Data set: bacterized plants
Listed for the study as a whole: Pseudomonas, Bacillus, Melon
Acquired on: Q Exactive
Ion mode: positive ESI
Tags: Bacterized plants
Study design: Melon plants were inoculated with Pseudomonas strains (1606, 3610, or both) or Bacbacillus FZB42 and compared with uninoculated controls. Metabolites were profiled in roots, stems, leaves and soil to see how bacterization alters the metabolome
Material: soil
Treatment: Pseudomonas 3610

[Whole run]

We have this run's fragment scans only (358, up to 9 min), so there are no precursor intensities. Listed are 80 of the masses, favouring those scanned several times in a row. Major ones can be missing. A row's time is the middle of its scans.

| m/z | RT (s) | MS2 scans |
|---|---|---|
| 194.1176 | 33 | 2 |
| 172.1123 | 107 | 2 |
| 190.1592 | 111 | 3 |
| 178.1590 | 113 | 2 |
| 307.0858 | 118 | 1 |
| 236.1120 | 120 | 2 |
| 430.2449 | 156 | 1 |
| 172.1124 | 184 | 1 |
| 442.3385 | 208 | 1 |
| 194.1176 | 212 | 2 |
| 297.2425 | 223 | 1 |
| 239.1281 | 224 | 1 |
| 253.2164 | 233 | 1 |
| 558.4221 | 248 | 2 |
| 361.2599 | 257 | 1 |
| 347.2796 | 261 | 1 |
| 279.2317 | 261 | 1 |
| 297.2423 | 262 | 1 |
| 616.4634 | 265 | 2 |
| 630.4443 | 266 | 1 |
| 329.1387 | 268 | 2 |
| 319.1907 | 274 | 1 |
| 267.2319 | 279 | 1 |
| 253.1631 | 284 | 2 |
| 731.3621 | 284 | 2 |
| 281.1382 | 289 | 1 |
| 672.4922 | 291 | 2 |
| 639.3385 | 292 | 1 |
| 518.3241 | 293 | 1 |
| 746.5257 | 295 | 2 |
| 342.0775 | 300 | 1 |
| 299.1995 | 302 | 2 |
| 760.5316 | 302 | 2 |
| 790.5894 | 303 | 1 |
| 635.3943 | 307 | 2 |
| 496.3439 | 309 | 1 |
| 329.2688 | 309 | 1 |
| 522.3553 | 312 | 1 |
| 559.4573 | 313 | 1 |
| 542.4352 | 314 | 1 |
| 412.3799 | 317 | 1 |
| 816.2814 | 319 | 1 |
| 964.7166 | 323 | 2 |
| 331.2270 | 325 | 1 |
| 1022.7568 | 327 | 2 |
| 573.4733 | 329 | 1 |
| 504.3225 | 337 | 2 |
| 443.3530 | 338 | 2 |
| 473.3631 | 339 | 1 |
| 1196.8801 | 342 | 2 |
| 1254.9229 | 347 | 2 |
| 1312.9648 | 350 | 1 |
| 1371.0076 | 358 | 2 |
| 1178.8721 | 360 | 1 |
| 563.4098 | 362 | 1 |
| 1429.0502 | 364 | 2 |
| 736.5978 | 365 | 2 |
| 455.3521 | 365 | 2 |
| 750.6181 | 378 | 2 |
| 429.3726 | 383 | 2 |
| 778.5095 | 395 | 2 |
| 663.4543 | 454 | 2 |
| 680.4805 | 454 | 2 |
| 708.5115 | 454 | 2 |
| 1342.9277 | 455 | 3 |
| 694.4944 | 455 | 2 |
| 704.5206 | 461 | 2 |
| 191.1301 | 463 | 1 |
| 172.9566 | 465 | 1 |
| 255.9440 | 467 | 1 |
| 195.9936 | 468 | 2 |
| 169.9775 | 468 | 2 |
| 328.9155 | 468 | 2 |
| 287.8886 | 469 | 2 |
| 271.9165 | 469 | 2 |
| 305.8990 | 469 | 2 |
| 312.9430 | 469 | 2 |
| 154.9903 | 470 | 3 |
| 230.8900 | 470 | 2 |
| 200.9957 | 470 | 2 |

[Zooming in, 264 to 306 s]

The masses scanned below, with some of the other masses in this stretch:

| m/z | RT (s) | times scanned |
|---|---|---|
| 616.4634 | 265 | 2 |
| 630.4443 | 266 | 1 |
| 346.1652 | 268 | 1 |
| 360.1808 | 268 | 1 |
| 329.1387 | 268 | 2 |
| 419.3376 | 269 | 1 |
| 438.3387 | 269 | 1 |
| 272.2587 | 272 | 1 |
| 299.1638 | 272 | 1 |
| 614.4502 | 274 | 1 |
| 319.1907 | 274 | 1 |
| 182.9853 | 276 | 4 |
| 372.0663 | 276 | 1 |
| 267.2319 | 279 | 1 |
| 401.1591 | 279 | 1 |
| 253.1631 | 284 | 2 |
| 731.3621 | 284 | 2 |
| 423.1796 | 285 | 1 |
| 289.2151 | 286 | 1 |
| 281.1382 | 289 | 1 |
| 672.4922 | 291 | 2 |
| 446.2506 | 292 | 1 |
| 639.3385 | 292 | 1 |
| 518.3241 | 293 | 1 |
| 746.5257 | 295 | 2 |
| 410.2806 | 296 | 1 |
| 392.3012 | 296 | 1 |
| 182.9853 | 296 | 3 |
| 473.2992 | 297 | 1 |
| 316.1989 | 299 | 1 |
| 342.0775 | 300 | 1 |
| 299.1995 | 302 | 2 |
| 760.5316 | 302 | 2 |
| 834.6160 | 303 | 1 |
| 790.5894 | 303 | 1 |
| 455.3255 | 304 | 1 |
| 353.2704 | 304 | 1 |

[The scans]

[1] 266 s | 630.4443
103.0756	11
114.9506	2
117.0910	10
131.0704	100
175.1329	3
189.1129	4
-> C30H64NO12+; most likely C30H60O12 as [M+NH4]+. No structure assigned.
Chance of each structure for C30H60O12 [M+NH4]+: 0.09 CC(O)COC(C)COC(C)COC(C)COC(C)COC(C)COC(C)COC(C)COC(C)COC(C)C(=O)O (in silico); 0.06 CC(O)COC(C)COC(C)COC(C)COC(C)COC(C)COC(C)COC(C)COC(C)COCCC(=O)O; 0.85 none of these
Peak formulas, by exact mass: m/z 103.0756 C5H11O2+; m/z 117.0910 C6H13O2+; m/z 131.0704 C6H11O3+

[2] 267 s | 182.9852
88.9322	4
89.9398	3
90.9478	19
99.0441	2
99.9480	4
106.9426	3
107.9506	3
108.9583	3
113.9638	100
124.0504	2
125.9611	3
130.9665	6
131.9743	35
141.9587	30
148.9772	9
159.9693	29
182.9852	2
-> Likely inorganic or metal-containing ion.

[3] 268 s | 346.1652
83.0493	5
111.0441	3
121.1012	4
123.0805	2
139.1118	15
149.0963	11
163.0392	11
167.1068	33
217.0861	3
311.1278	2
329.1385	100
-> C19H24NO5+; most likely C19H20O5 as [M+NH4]+. No structure assigned.
Chance of each structure for C19H20O5 [M+NH4]+: 0.26 7-[3-(5,5-dimethyl-4-oxofuran-2-yl)butoxy]chromen-2-one, CC(CCOc1ccc2ccc(=O)oc2c1)C1=CC(=O)C(C)(C)O1; 0.74 none of these
Peak formulas, by exact mass: m/z 83.0493 C5H7O+; m/z 139.1118 C9H15O+; m/z 149.0963 C10H13O+ (loss of C9H11NO4); m/z 163.0392 C9H7O3+ (loss of C10H17NO2); m/z 167.1068 C10H15O2+ (loss of C9H9NO3); m/z 329.1385 C19H21O5+ (loss of NH3)

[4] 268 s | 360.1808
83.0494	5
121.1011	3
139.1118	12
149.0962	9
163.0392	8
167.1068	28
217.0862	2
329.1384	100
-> Composition C20H26NO5+; not identified further.
Peak formulas, by exact mass: m/z 83.0494 C5H7O+; m/z 139.1118 C9H15O+; m/z 149.0962 C10H13O+; m/z 163.0392 C9H7O3+ (loss of C11H19NO2); m/z 167.1068 C10H15O2+ (loss of C10H11NO3); m/z 329.1384 C19H21O5+ (loss of CH5N)

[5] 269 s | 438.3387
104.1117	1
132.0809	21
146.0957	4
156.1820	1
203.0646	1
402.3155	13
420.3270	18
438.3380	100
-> Neutral losses: H2O to 420.3270. Formula candidates: C29H44NO2+, score 0.77. If C29H44NO2+: fragment formulas: 420.3270 C29H42NO+, 402.3155 C29H40N+, 146.0957 C10H12N+, 132.0809 C9H10N+. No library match.

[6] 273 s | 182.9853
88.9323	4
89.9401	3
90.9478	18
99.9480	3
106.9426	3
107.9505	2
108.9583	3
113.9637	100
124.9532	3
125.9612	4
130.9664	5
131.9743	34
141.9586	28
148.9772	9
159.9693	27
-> Likely inorganic or metal-containing ion.

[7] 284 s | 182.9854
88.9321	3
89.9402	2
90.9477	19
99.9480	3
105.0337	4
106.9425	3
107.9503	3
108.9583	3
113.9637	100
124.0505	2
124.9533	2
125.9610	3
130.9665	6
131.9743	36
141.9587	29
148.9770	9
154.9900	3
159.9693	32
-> Likely inorganic or metal-containing ion.

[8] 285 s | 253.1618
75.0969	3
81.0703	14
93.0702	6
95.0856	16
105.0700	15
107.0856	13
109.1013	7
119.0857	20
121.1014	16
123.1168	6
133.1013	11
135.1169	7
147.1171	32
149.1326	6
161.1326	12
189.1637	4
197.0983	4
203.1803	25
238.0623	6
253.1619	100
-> Best ion formula, uncertain: C15H25OS+.
Peak formulas, by exact mass: m/z 81.0703 C6H9+ (loss of C9H16OS); m/z 93.0702 C7H9+ (loss of C8H16OS); m/z 95.0856 C7H11+ (loss of C8H14OS); m/z 105.0700 C8H9+ (loss of C7H16OS); m/z 107.0856 C8H11+ (loss of C7H14OS); m/z 109.1013 C8H13+ (loss of C7H12OS); m/z 119.0857 C9H11+ (loss of C6H14OS); m/z 121.1014 C9H13+ (loss of C6H12OS); m/z 123.1168 C9H15+ (loss of C6H10OS); m/z 133.1013 C10H13+ (loss of C5H12OS); m/z 135.1169 C10H15+ (loss of C5H10OS); m/z 147.1171 C11H15+ (loss of C4H10OS); m/z 149.1326 C11H17+ (loss of C4H8OS); m/z 161.1326 C12H17+ (loss of C3H8OS); m/z 189.1637 C14H21+ (loss of CH4OS); m/z 203.1803 C15H23+ (loss of H2OS); m/z 253.1619 precursor

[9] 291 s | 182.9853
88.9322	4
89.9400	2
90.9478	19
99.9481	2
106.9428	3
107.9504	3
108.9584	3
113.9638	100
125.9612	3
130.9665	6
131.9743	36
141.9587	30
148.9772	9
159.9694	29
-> Likely inorganic or metal-containing ion.

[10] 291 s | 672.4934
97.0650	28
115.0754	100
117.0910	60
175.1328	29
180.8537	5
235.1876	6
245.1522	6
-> C33H70NO12+; most likely C33H66O12 as [M+NH4]+. No structure assigned.
Chance of each structure for C33H66O12 [M+NH4]+: 0.13 CC(O)COC(C)COC(C)COC(C)COC(C)COC(C)COC(C)COC(C)COC(C)COC(C)COCC1CO1 (in silico); 0.87 none of these
Peak formulas, by exact mass: m/z 97.0650 C6H9O+; m/z 115.0754 C6H11O2+; m/z 117.0910 C6H13O2+; m/z 175.1328 C9H19O3+

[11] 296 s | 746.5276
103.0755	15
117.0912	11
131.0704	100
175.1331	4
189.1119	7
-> C36H76NO14+; most likely C36H72O14 as [M+NH4]+. No structure assigned.
Chance of each structure for C36H72O14 [M+NH4]+: 0.10 CC(O)COC(C)COC(C)COC(C)COC(C)COC(C)COC(C)COC(C)COC(C)COC(C)COC(C)COC(C)C(=O)O (in silico); 0.05 CC(O)COC(C)COC(C)COC(C)COC(C)COC(C)COC(C)COC(C)COC(C)COC(C)COC(C)COCCC(=O)O; 0.85 none of these
Peak formulas, by exact mass: m/z 103.0755 C5H11O2+; m/z 117.0912 C6H13O2+; m/z 131.0704 C6H11O3+; m/z 175.1331 C9H19O3+; m/z 189.1119 C9H17O4+

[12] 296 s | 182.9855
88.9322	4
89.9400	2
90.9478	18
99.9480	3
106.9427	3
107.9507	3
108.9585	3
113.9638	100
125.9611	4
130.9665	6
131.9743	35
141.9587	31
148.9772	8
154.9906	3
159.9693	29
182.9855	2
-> Likely inorganic or metal-containing ion.

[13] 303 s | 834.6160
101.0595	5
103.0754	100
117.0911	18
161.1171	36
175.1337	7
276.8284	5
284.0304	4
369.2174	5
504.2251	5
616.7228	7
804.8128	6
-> Best ion formula, uncertain: C41H88NO15+.
Chance of each structure for C41H84O15 [M+NH4]+: 0.11 CCOCC(O)COC(C)COC(C)COC(C)COC(C)COC(C)COC(C)COC(C)COC(C)COC(C)COC(C)COC(C)COC(C)CO; 0.09 CC(O)COC(C)COC(C)COC(C)COC(C)COC(C)COC(C)COC(C)COC(C)COC(C)COC(C)COC(C)COC(C)COCCO (in silico); 0.04 CC(CO)OCC(C)OCC(C)OCC(C)OCC(C)OCC(C)OCC(C)OCC(C)OCC(C)OCC(C)OCC(C)OCC(C)OCC(C)OCCO (in silico); 0.76 none of these
Peak formulas, by exact mass: m/z 101.0595 C5H9O2+; m/z 103.0754 C5H11O2+; m/z 117.0911 C6H13O2+; m/z 161.1171 C8H17O3+; m/z 175.1337 C9H19O3+

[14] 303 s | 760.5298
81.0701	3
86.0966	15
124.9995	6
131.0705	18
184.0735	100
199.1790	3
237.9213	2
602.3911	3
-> Best ion formula, uncertain: C42H76NNaO7P+. This scan alone may not settle the call.
Peak formulas, by exact mass: m/z 86.0966 C5H12N+; m/z 131.0705 C6H11O3+

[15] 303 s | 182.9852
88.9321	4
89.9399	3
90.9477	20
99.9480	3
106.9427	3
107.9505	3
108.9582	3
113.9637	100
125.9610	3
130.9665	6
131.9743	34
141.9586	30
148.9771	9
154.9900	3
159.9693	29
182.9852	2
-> Likely inorganic or metal-containing ion.

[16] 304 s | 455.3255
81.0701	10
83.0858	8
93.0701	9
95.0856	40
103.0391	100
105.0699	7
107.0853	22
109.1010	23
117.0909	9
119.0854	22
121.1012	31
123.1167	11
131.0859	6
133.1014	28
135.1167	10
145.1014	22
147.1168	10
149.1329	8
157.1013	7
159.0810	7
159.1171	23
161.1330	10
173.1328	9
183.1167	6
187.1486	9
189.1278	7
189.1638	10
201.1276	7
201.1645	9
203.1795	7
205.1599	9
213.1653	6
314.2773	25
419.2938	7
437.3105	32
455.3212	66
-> Low-mass fragments fit 173.1328 C13H17+, 161.1330 C12H17+, 159.1171 C12H15+, 157.1013 C12H13+, 149.1329 C11H17+, 147.1168 C11H15+, 145.1014 C11H13+, 135.1167 C10H15+, 133.1014 C10H13+, 131.0859 C10H11+, 123.1167 C9H15+, 121.1012 C9H13+, 119.0854 C9H11+, 109.1010 C8H13+, 107.0853 C8H11+, 105.0699 C8H9+, 103.0391 C4H7O3+, 95.0856 C7H11+, 93.0701 C7H9+, 83.0858 C6H11+, 81.0701 C6H9+. Formula: undetermined. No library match.

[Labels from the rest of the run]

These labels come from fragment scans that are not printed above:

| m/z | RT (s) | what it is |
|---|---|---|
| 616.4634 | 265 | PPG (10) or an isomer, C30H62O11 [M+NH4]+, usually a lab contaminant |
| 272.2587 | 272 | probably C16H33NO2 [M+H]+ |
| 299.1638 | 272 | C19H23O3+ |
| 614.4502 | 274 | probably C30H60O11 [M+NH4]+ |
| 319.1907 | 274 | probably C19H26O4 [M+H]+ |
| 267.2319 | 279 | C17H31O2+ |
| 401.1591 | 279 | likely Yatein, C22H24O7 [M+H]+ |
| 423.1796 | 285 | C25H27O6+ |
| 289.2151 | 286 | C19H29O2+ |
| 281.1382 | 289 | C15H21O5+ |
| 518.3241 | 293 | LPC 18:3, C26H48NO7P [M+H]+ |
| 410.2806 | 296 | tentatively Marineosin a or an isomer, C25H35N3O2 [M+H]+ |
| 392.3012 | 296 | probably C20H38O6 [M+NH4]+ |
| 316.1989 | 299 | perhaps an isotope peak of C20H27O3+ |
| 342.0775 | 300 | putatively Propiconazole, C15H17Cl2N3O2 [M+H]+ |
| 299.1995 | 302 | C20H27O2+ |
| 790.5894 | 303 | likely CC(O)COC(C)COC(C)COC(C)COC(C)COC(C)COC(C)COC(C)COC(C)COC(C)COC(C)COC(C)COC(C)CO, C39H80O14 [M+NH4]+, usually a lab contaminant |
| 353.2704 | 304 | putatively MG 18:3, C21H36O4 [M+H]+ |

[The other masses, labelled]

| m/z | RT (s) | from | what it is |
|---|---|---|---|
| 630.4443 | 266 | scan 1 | probably C30H60O12 [M+NH4]+ |
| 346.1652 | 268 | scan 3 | probably C19H20O5 [M+NH4]+ |
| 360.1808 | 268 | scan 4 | C20H26NO5+ |
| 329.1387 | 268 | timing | probably [M+H]+ of the molecule that gives 346.1652 (C19H20O5) |
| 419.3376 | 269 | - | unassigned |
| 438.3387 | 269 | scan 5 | unassigned |
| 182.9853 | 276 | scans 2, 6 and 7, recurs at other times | probably an inorganic or metal-containing ion (perhaps background, or a peak's tail) |
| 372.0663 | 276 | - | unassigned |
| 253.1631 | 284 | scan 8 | tentatively C15H25OS+ |
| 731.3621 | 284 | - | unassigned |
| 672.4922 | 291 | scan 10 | probably C33H66O12 [M+NH4]+ |
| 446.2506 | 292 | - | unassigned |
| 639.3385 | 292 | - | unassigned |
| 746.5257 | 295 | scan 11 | probably C36H72O14 [M+NH4]+ |
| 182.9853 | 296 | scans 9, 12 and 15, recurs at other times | probably an inorganic or metal-containing ion (perhaps background, or a peak's tail) |
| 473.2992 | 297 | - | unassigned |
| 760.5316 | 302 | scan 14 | tentatively C42H76NNaO7P+ |
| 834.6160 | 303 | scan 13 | tentatively C41H88NO15+ |
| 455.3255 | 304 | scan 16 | unassigned |

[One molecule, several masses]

- At 268 s, 2 masses probably come from one molecule, C19H20O5: 346.1652 [M+NH4]+ and 329.1387 [M+H]+.